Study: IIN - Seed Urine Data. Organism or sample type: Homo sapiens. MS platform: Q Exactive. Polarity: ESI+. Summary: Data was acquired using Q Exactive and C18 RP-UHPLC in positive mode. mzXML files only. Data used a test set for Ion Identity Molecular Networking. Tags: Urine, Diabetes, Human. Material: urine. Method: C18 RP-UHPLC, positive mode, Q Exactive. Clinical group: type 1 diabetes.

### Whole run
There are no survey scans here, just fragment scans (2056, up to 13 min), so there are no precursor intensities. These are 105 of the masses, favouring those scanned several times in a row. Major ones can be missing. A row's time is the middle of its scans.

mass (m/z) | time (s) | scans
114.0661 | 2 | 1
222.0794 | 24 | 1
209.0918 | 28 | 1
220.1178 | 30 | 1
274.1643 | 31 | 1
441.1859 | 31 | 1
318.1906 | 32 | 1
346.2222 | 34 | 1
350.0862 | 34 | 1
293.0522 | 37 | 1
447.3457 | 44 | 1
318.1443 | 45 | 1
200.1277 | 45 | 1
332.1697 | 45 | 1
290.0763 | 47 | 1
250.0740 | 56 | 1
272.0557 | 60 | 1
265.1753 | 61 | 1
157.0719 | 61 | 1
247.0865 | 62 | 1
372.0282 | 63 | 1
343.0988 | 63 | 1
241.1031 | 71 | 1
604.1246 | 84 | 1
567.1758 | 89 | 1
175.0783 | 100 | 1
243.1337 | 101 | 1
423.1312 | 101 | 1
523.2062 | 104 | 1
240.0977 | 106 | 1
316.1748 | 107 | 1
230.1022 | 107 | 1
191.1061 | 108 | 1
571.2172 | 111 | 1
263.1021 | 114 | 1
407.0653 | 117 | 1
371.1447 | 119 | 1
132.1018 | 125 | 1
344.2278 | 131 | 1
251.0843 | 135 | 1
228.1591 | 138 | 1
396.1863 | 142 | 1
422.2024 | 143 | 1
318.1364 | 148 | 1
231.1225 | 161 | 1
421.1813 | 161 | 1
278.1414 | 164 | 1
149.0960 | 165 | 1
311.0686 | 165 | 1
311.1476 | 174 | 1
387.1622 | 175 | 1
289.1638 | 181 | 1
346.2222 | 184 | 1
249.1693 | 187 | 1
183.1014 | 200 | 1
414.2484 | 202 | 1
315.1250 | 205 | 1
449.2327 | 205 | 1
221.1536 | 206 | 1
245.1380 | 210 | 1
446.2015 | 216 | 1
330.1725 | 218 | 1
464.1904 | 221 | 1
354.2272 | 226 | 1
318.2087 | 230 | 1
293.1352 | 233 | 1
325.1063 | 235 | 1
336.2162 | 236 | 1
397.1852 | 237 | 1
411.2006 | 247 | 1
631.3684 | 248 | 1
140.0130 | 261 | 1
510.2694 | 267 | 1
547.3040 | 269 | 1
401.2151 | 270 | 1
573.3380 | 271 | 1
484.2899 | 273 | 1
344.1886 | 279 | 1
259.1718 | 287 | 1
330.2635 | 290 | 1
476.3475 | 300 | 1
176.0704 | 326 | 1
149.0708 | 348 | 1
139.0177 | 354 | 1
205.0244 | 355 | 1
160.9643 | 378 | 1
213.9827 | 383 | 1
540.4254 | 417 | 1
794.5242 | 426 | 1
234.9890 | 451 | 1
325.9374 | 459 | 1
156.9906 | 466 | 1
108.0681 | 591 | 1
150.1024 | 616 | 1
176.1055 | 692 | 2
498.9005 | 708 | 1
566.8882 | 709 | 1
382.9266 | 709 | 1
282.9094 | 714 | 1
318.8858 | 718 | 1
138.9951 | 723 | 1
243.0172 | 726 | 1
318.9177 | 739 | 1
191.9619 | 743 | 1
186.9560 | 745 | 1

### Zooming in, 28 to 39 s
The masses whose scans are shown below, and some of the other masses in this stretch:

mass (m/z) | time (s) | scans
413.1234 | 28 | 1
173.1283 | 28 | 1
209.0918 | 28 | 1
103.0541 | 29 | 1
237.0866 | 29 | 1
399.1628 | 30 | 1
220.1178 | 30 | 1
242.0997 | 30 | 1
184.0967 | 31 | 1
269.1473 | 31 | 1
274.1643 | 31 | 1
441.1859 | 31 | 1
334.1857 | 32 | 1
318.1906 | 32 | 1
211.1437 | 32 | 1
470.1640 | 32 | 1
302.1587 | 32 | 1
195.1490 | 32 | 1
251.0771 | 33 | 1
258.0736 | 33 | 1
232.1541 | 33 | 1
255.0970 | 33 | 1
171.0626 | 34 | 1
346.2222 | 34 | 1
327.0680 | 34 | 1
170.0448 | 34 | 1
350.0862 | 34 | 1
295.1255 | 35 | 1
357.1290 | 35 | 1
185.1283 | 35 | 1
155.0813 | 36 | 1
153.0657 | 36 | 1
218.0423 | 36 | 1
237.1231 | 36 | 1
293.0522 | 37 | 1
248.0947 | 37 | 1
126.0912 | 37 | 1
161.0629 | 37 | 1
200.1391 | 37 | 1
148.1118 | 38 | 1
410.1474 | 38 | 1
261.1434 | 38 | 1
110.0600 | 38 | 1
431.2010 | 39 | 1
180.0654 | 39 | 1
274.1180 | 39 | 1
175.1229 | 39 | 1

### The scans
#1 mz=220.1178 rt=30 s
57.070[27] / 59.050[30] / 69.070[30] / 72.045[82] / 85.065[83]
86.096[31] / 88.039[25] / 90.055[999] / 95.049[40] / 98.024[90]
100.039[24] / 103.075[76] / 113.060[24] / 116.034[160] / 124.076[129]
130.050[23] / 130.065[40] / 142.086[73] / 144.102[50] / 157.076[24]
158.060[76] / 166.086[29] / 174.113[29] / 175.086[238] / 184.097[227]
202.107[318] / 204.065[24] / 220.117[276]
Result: Neutral formula C9H17NO5 ([M+H]+); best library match pantothenic acid, SMILES CC(C)(CO)C(O)C(=O)NCCC(=O)O. (Organooxygen compounds).
Annotated peaks:
  m/z 220.117 C9H18NO5+ (precursor)
  m/z 202.107 C9H16NO4+ (loss of H2O)
  m/z 184.097 C9H14NO3+ (loss of 2 H2O)
  m/z 174.113 C8H16NO3+ (loss of CH2O2)
  m/z 166.086 C9H12NO2+ (loss of 3 H2O)
  m/z 142.086 C7H12NO2+ (loss of C2H6O3)
  m/z 124.076 C7H10NO+
  m/z 116.034 C4H6NO3+ (*C(=O)NCCC(=O)O)
  m/z 113.060 C6H9O2+
  m/z 103.075 C5H11O2+ (*C(O)C(C)(C)CO)
  m/z 100.039 C4H6NO2+
  m/z 98.024 C4H4NO2+
  m/z 95.049 C6H7O+
  m/z 90.055 C3H8NO2+
  m/z 86.096 C5H12N+
  m/z 85.065 C5H9O+
  m/z 72.045 C3H6NO+
  m/z 69.070 C5H9+
  m/z 59.050 C3H7O+
  m/z 57.070 C4H9+

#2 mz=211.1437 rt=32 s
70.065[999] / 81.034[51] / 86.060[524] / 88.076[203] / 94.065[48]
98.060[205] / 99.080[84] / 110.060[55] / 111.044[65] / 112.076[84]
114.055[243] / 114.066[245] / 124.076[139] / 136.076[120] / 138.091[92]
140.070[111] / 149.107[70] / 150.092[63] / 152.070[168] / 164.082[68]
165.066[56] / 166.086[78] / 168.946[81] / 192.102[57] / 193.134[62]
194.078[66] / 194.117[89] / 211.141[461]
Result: Composition C11H19N2O2+; not identified further.
Annotated peaks:
  m/z 194.117 C11H16NO2+ (loss of NH3)
  m/z 193.134 C11H17N2O+ (loss of H2O)
  m/z 166.086 C9H12NO2+ (loss of C2H7N)
  m/z 152.070 C8H10NO2+ (loss of C3H9N)
  m/z 150.092 C9H12NO+ (loss of C2H7NO)
  m/z 149.107 C9H13N2+ (loss of C2H6O2)
  m/z 140.070 C7H10NO2+ (loss of C4H9N)
  m/z 138.091 C8H12NO+ (loss of C3H7NO)
  m/z 136.076 C8H10NO+ (loss of C3H9NO)
  m/z 124.076 C7H10NO+ (loss of C4H9NO)
  m/z 114.055 C5H8NO2+ (loss of C6H11N)
  m/z 112.076 C6H10NO+ (loss of C5H9NO)
  m/z 111.044 C6H7O2+
  m/z 110.060 C6H8NO+
  m/z 99.080 C6H11O+
  m/z 98.060 C5H8NO+
  m/z 94.065 C6H8N+
  m/z 88.076 C4H10NO+
  m/z 86.060 C4H8NO+
  m/z 81.034 C5H5O+
  m/z 70.065 C4H8N+
Possible structures for C11H18N2O2 [M+H]+ (probability):
  Cyclo(proline-leucine), CC(C)CC1NC(=O)C2CCCN2C1=O: 0.17
  not listed: 0.83

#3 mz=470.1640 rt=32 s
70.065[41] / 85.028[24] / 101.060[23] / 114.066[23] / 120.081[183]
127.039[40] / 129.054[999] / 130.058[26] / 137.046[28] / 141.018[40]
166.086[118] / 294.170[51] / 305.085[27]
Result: Best ion formula, uncertain: C21H28NO11+.
Annotated peaks:
  m/z 294.170 C16H24NO4+
  m/z 166.086 C9H12NO2+
  m/z 129.054 C6H9O3+
  m/z 120.081 C8H10N+
  m/z 70.065 C4H8N+

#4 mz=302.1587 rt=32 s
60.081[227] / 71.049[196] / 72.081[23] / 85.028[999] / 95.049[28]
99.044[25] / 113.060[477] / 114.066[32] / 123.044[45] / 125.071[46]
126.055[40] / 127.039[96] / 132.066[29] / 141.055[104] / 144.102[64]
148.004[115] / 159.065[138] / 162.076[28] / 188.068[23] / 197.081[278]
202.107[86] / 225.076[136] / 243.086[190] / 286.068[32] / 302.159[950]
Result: acylcarnitine; CAR 7:2;O2; C14H23NO6; [M+H]+.
Annotated peaks:
  m/z 302.159 C14H24NO6+ (precursor)
  m/z 243.086 C11H15O6+ (loss of C3H9N)
  m/z 225.076 C11H13O5+
  m/z 202.107 C9H16NO4+
  m/z 197.081 C10H13O4+
  m/z 159.065 C7H11O4+
  m/z 144.102 C7H14NO2+
  m/z 141.055 C7H9O3+
  m/z 127.039 C6H7O3+
  m/z 123.044 C7H7O2+
  m/z 113.060 C6H9O2+
  m/z 85.028 C4H5O2+
  m/z 71.049 C4H7O+
  m/z 60.081 C3H10N+

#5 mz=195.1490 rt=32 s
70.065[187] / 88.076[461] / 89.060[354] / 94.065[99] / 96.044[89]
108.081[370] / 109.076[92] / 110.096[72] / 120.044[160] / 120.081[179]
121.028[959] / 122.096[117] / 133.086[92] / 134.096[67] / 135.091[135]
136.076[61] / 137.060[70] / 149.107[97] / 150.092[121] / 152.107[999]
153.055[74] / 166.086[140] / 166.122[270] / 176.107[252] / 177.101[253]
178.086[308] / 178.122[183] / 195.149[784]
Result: Best ion formula, uncertain: C11H19N2O+.
Annotated peaks:
  m/z 195.149 C11H19N2O+ (precursor)
  m/z 178.122 C11H16NO+ (loss of NH3)
  m/z 166.122 C10H16NO+ (loss of CH3N)
  m/z 152.107 C9H14NO+ (loss of C2H5N)
  m/z 150.092 C9H12NO+ (loss of C2H7N)
  m/z 149.107 C9H13N2+ (loss of C2H6O)
  m/z 136.076 C8H10NO+ (loss of C3H9N)
  m/z 135.091 C8H11N2+ (loss of C3H8O)
  m/z 134.096 C9H12N+ (loss of C2H7NO)
  m/z 122.096 C8H12N+ (loss of C3H7NO)
  m/z 120.081 C8H10N+ (loss of C3H9NO)
  m/z 110.096 C7H12N+ (loss of C4H7NO)
  m/z 109.076 C6H9N2+ (loss of C5H10O)
  m/z 108.081 C7H10N+ (loss of C4H9NO)
  m/z 96.044 C5H6NO+ (loss of C6H13N)
  m/z 94.065 C6H8N+
  m/z 88.076 C4H10NO+
  m/z 70.065 C4H8N+

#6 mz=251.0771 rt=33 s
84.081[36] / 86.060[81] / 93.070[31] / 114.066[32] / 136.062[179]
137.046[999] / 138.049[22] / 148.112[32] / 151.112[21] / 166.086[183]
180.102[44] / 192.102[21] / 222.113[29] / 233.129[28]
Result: Composition C10H11N4O4+; not identified further.
Annotated peaks:
  m/z 137.046 C5H5N4O+
  m/z 86.060 C4H8NO+

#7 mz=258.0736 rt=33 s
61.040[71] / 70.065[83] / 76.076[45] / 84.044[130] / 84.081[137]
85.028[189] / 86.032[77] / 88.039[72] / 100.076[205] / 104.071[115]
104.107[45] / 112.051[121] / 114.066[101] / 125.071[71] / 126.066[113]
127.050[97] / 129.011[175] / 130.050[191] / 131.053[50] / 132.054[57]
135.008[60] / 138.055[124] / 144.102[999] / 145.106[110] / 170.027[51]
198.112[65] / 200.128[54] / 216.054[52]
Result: Comes out with scan 1, and the two masses fit one molecule, C9H17NO5, as [M+H]+ there and [M+K]+ here. From this scan alone: Best ion formula, uncertain: C12H13NNaO4+. Another ion of the same compound would help confirm this.

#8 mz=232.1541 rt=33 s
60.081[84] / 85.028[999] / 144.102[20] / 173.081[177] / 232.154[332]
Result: acylcarnitine; CAR 4:0; C11H21NO4; [M+H]+.
Annotated peaks:
  m/z 232.154 C11H22NO4+ (precursor)
  m/z 173.081 C8H13O4+ (loss of C3H9N)
  m/z 85.028 C4H5O2+
  m/z 60.081 C3H10N+

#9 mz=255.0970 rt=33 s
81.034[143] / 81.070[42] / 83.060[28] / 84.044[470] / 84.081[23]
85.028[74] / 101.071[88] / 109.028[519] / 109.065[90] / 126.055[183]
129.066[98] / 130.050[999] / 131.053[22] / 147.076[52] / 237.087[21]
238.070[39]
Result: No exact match. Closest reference: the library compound, CC=CC=CC(=O)NC(CCC(N)=O)C(=O)O ([M+H]+ 241.1183), shifted by +13.9793 (+O -H2). Likely C11H14N2O5, observed as [M+H]+. Suggests CH2 oxidized to a carbonyl. The formula is firmer than the structure.
Annotated peaks:
  m/z 238.070 C11H12NO5+ (loss of NH3)
  m/z 147.076 C5H11N2O3+
  m/z 130.050 C5H8NO3+
  m/z 129.066 C5H9N2O2+
  m/z 126.055 C6H8NO2+
  m/z 109.065 C7H9O+
  m/z 109.028 C6H5O2+
  m/z 101.071 C4H9N2O+
  m/z 85.028 C4H5O2+
  m/z 84.044 C4H6NO+
  m/z 83.060 C4H7N2+
  m/z 81.070 C6H9+
  m/z 81.034 C5H5O+

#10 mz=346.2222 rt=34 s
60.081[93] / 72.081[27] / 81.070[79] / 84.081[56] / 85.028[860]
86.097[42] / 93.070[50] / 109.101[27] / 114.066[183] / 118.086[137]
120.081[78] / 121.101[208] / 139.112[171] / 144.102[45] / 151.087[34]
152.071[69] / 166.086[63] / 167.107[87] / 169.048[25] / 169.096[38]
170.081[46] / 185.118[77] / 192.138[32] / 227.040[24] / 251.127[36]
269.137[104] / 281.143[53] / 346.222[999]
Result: Level 3: CAR 10:1;O2 | C17H31NO6 | [M+H]+.
Annotated peaks:
  m/z 346.222 C17H32NO6+ (precursor)
  m/z 269.137 C14H21O5+
  m/z 251.127 C14H19O4+
  m/z 185.118 C10H17O3+
  m/z 170.081 C8H12NO3+
  m/z 167.107 C10H15O2+
  m/z 166.086 C9H12NO2+
  m/z 152.071 C8H10NO2+
  m/z 144.102 C7H14NO2+
  m/z 139.112 C9H15O+
  m/z 121.101 C9H13+
  m/z 120.081 C8H10N+
  m/z 118.086 C5H12NO2+
  m/z 93.070 C7H9+
  m/z 86.097 C5H12N+
  m/z 85.028 C4H5O2+
  m/z 84.081 C5H10N+
  m/z 81.070 C6H9+
  m/z 60.081 C3H10N+

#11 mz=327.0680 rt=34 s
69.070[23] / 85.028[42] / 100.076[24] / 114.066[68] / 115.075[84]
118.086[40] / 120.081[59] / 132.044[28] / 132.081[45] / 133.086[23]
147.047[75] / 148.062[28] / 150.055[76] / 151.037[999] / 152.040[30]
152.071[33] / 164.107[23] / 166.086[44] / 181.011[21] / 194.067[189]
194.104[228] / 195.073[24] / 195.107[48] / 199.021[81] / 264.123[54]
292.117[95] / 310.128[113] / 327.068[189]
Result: C12H16NaO9+; most likely C12H16O9 as [M+Na]+. No structure assigned. Class: Organooxygen compounds.
Annotated peaks:
  m/z 327.068 C12H16NaO9+ (precursor)
  m/z 199.021 C6H8NaO6+
  m/z 151.037 C6H8NaO3+
  m/z 115.075 C6H11O2+
  m/z 85.028 C4H5O2+
Possible structures for C12H16O9 [M+Na]+ (probability):
  CC1=C(OC2OC(C(=O)O)C(O)C(O)C2O)C(=O)C(C)O1 (in silico): 0.11
  not listed: 0.89

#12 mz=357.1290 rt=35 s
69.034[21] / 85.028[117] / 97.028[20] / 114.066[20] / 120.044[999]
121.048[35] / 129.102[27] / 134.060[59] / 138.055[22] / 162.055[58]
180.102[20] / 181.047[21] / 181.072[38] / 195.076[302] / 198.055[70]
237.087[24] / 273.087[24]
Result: C15H21N2O8+; most likely C15H20N2O8 as [M+H]+. No structure assigned. Class: Carboxylic acids and derivatives.
Annotated peaks:
  m/z 198.055 C12H8NO2+
  m/z 195.076 C9H11N2O3+
  m/z 162.055 C9H8NO2+
  m/z 134.060 C8H8NO+
  m/z 120.044 C7H6NO+
  m/z 85.028 C4H5O2+
Possible structures for C15H20N2O8 [M+H]+ (probability):
  O=C(O)CNC(=O)c1ccccc1NC1OC(CO)C(O)C(O)C1O (in silico): 0.13
  O=C(O)CNC(=O)c1ccc(NC2OC(CO)C(O)C(O)C2O)cc1 (in silico): 0.03
  not listed: 0.84

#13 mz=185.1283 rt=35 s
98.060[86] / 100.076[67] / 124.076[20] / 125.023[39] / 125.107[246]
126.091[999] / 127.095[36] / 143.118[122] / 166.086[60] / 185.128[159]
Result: Composition C9H17N2O2+; not identified further.
Annotated peaks:
  m/z 185.128 C9H17N2O2+ (precursor)
  m/z 143.118 C7H15N2O+ (loss of C2H2O)
  m/z 126.091 C7H12NO+ (loss of C2H5NO)
  m/z 125.107 C7H13N2+ (loss of C2H4O2)
  m/z 100.076 C5H10NO+ (loss of C4H7NO)
  m/z 98.060 C5H8NO+ (loss of C4H9NO)

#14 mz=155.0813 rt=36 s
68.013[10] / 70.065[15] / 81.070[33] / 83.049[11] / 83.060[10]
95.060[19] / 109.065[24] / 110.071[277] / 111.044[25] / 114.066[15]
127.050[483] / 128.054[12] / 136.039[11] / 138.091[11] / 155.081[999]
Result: C7H11N2O2+; most likely C7H10N2O2 as [M+H]+. No structure assigned.
Annotated peaks:
  m/z 155.081 C7H11N2O2+ (precursor)
  m/z 127.050 C5H7N2O2+ (loss of C2H4)
  m/z 111.044 C6H7O2+ (loss of CH4N2)
  m/z 81.070 C6H9+ (loss of CH2N2O2)

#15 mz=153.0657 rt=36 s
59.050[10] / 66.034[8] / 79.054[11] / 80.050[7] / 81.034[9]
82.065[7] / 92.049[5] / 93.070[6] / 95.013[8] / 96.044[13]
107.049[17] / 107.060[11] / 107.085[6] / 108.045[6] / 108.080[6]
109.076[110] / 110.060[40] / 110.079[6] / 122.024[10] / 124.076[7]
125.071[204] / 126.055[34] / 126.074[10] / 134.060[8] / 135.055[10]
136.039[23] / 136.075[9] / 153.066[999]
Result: C7H9N2O2+; most likely C7H8N2O2 as [M+H]+. No structure assigned.
Annotated peaks:
  m/z 153.066 C7H9N2O2+ (precursor)
  m/z 136.039 C7H6NO2+ (loss of NH3)
  m/z 135.055 C7H7N2O+ (loss of H2O)
  m/z 126.055 C6H8NO2+ (loss of HCN)
  m/z 125.071 C6H9N2O+ (loss of CO)
  m/z 122.024 C6H4NO2+ (loss of CH5N)
  m/z 110.060 C6H8NO+ (loss of HNCO)
  m/z 109.076 C6H9N2+ (loss of CO2)
  m/z 107.060 C6H7N2+ (loss of CH2O2)
  m/z 96.044 C5H6NO+ (loss of C2H3NO)
  m/z 81.034 C5H5O+ (loss of C2H4N2O)
  m/z 79.054 C6H7+ (loss of CH2N2O2)
  m/z 66.034 C4H4N+ (loss of C3H5NO2)
  m/z 59.050 C3H7O+ (loss of C4H2N2O)

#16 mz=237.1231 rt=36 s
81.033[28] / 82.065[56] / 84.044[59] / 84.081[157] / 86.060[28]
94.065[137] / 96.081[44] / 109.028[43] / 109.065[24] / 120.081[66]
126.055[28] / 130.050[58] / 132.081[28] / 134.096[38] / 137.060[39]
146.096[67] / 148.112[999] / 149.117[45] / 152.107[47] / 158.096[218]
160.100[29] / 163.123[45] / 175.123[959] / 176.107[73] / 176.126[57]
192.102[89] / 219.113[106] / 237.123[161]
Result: Composition C12H17N2O3+; not identified further.
Annotated peaks:
  m/z 237.123 C12H17N2O3+ (precursor)
  m/z 219.113 C12H15N2O2+ (loss of H2O)
  m/z 192.102 C11H14NO2+ (loss of CH3NO)
  m/z 176.107 C11H14NO+ (loss of CH3NO2)
  m/z 175.123 C11H15N2+ (loss of CH2O3)
  m/z 163.123 C10H15N2+ (loss of C2H2O3)
  m/z 158.096 C11H12N+ (loss of CH5NO3)
  m/z 152.107 C9H14NO+ (loss of C3H3NO2)
  m/z 148.112 C10H14N+ (loss of C2H3NO3)
  m/z 146.096 C10H12N+ (loss of C2H5NO3)
  m/z 130.050 C5H8NO3+
  m/z 120.081 C8H10N+
  m/z 109.028 C6H5O2+
  m/z 96.081 C6H10N+
  m/z 94.065 C6H8N+
  m/z 84.081 C5H10N+
  m/z 84.044 C4H6NO+
  m/z 82.065 C5H8N+
Possible structures for C12H18N2O4 [M+H-H2O]+ (probability):
  pyrraline, NC(CCCCn1c(C=O)ccc1CO)C(=O)O: 0.25
  not listed: 0.75

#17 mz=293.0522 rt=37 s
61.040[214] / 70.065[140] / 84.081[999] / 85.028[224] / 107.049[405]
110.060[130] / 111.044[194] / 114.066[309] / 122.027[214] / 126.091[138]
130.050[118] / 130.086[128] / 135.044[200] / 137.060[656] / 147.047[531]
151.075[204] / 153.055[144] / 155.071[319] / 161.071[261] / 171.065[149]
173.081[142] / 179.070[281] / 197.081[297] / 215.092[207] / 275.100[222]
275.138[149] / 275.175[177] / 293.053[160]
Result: Elutes with scan 9, and the two masses fit one molecule, C11H14N2O5, as [M+H]+ there and [M+K]+ here. Without that clue: Low-mass fragments fit 155.071 C8H11O3+, 153.055 C8H9O3+, 130.050 C5H8NO3+, 126.091 C7H12NO+, 111.044 C6H7O2+, 110.060 C6H8NO+, 107.049 C7H7O+, 85.028 C4H5O2+, 84.081 C5H10N+, 70.065 C4H8N+. Commonly read as 84.081 (lysine or pipecolate immonium), though other structures fit.

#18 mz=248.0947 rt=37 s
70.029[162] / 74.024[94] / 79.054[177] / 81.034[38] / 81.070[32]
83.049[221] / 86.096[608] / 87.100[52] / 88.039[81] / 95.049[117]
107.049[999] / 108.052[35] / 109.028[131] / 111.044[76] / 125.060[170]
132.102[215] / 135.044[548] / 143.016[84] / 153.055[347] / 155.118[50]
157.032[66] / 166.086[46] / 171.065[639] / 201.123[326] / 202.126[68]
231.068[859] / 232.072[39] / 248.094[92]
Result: Composition C10H18NO4S+; not identified further.
Annotated peaks:
  m/z 248.094 C10H18NO4S+ (precursor)
  m/z 231.068 C10H15O4S+ (loss of NH3)
  m/z 171.065 C8H11O4+ (loss of C2H7NS)
  m/z 166.086 C9H12NO2+
  m/z 157.032 C7H9O2S+ (loss of C3H9NO2)
  m/z 153.055 C8H9O3+
  m/z 143.016 C6H7O2S+
  m/z 135.044 C8H7O2+
  m/z 125.060 C7H9O2+
  m/z 111.044 C6H7O2+
  m/z 109.028 C6H5O2+
  m/z 107.049 C7H7O+
  m/z 95.049 C6H7O+
  m/z 83.049 C5H7O+
  m/z 79.054 C6H7+

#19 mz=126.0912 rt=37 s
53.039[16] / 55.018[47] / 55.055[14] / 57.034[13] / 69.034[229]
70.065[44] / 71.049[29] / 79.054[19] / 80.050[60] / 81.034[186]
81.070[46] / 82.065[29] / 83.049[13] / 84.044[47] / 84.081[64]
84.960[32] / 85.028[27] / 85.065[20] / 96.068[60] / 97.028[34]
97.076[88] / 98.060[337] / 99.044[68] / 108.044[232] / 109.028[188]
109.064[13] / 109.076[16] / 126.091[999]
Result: Composition C7H12NO+; not identified further. Possibly formed in the source.
Annotated peaks:
  m/z 126.091 C7H12NO+ (precursor)
  m/z 98.060 C5H8NO+ (loss of C2H4)
  m/z 85.065 C5H9O+ (loss of C2H3N)
  m/z 84.081 C5H10N+ (loss of C2H2O)
  m/z 84.044 C4H6NO+ (loss of C3H6)
  m/z 82.065 C5H8N+ (loss of C2H4O)
  m/z 81.070 C6H9+ (loss of CH3NO)
  m/z 81.034 C5H5O+ (loss of C2H7N)
  m/z 80.050 C5H6N+ (loss of C2H6O)
  m/z 79.054 C6H7+ (loss of CH5NO)
  m/z 71.049 C4H7O+ (loss of C3H5N)
  m/z 70.065 C4H8N+ (loss of C3H4O)
  m/z 69.034 C4H5O+ (loss of C3H7N)
  m/z 55.055 C4H7+ (loss of C3H5NO)
  m/z 55.018 C3H3O+ (loss of C4H9N)
  m/z 53.039 C4H5+ (loss of C3H7NO)

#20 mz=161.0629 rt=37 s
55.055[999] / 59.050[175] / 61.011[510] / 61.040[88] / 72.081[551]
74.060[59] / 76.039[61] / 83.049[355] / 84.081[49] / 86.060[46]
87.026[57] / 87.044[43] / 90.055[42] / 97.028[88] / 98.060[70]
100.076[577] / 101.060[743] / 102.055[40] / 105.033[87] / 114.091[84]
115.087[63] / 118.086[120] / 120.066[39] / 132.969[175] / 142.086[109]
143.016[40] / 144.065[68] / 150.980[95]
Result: Composition C7H13O2S+; not identified further. Another ion of the same compound would help confirm this.
Annotated peaks:
  m/z 101.060 C5H9O2+ (loss of C2H4S)
  m/z 97.028 C5H5O2+
  m/z 87.044 C4H7O2+ (loss of C3H6S)
  m/z 87.026 C4H7S+ (loss of C3H6O2)
  m/z 83.049 C5H7O+ (loss of C2H6OS)
  m/z 61.011 C2H5S+
  m/z 59.050 C3H7O+
  m/z 55.055 C4H7+

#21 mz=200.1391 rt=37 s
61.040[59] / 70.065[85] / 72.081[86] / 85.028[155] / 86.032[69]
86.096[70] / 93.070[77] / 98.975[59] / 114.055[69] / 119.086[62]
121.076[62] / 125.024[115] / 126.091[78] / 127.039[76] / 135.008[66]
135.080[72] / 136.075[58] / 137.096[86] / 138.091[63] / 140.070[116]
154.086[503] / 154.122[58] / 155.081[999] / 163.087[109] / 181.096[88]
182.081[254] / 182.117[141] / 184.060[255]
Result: Best ion formula, uncertain: C9H18N3O2+.
Annotated peaks:
  m/z 155.081 C7H11N2O2+ (loss of C2H7N)
  m/z 154.086 C8H12NO2+ (loss of CH6N2)
  m/z 140.070 C7H10NO2+ (loss of C2H8N2)
  m/z 138.091 C8H12NO+ (loss of CH6N2O)
  m/z 136.075 C8H10NO+
  m/z 126.091 C7H12NO+ (loss of C2H6N2O)
  m/z 121.076 C7H9N2+
  m/z 114.055 C5H8NO2+ (loss of C4H10N2)
  m/z 93.070 C7H9+
  m/z 86.096 C5H12N+
  m/z 85.028 C4H5O2+
  m/z 72.081 C4H10N+
  m/z 70.065 C4H8N+

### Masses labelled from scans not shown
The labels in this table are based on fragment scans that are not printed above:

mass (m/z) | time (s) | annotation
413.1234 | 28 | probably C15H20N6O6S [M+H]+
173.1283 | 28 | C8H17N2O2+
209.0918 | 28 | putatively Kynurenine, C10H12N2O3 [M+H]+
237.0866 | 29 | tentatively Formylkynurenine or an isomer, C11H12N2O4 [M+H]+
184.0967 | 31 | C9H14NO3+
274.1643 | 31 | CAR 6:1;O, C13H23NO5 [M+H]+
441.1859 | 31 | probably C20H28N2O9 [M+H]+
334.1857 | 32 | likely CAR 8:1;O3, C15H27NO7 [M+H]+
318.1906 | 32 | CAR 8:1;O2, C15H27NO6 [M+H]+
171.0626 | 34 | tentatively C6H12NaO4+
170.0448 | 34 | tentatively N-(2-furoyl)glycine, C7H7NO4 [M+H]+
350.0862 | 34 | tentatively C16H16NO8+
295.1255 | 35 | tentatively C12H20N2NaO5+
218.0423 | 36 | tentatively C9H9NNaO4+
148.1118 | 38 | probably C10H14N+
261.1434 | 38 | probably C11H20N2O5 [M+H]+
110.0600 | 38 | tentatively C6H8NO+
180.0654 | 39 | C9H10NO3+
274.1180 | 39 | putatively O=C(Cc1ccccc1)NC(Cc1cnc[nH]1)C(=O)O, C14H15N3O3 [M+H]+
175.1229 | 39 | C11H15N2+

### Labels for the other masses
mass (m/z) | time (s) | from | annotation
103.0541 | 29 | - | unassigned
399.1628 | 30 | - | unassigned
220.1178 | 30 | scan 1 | putatively pantothenic acid, C9H17NO5 [M+H]+
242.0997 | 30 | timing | probably [M+Na]+ of the molecule that gives 220.1178 (putatively pantothenic acid)
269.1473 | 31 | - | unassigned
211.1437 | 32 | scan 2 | C11H19N2O2+
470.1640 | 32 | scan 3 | tentatively C21H28NO11+
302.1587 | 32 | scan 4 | CAR 7:2;O2, C14H23NO6 [M+H]+
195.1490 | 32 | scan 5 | tentatively C11H19N2O+
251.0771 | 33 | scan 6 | C10H11N4O4+
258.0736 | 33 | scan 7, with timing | tentatively C12H13NNaO4+, though it may just be [M+K]+ of the molecule that gives 220.1178 (putatively pantothenic acid)
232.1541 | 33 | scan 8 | CAR 4:0, C11H21NO4 [M+H]+
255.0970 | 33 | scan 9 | probably C11H14N2O5 [M+H]+
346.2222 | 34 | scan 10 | CAR 10:1;O2, C17H31NO6 [M+H]+
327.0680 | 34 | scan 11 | probably C12H16O9 [M+Na]+
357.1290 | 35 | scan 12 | probably C15H20N2O8 [M+H]+
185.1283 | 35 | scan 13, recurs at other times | C9H17N2O2+ (perhaps background, or a peak's tail)
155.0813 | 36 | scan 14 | probably C7H10N2O2 [M+H]+
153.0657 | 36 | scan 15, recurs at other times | probably C7H8N2O2 [M+H]+ (perhaps background, or a peak's tail)
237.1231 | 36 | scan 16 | C12H17N2O3+
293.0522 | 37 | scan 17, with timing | probably [M+K]+ of the molecule that gives 255.0970 (C11H14N2O5)
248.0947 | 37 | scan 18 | C10H18NO4S+
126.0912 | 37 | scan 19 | C7H12NO+
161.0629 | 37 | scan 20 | probably C7H13O2S+
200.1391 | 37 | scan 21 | tentatively C9H18N3O2+
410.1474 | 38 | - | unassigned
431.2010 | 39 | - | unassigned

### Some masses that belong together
- At 30 s, 2 masses probably come from one molecule, putatively pantothenic acid (C9H17NO5): 220.1178 [M+H]+ and 242.0997 [M+Na]+.
- At 33 s, 2 masses probably come from one molecule, C11H14N2O5: 255.0970 [M+H]+ and 293.0522 [M+K]+.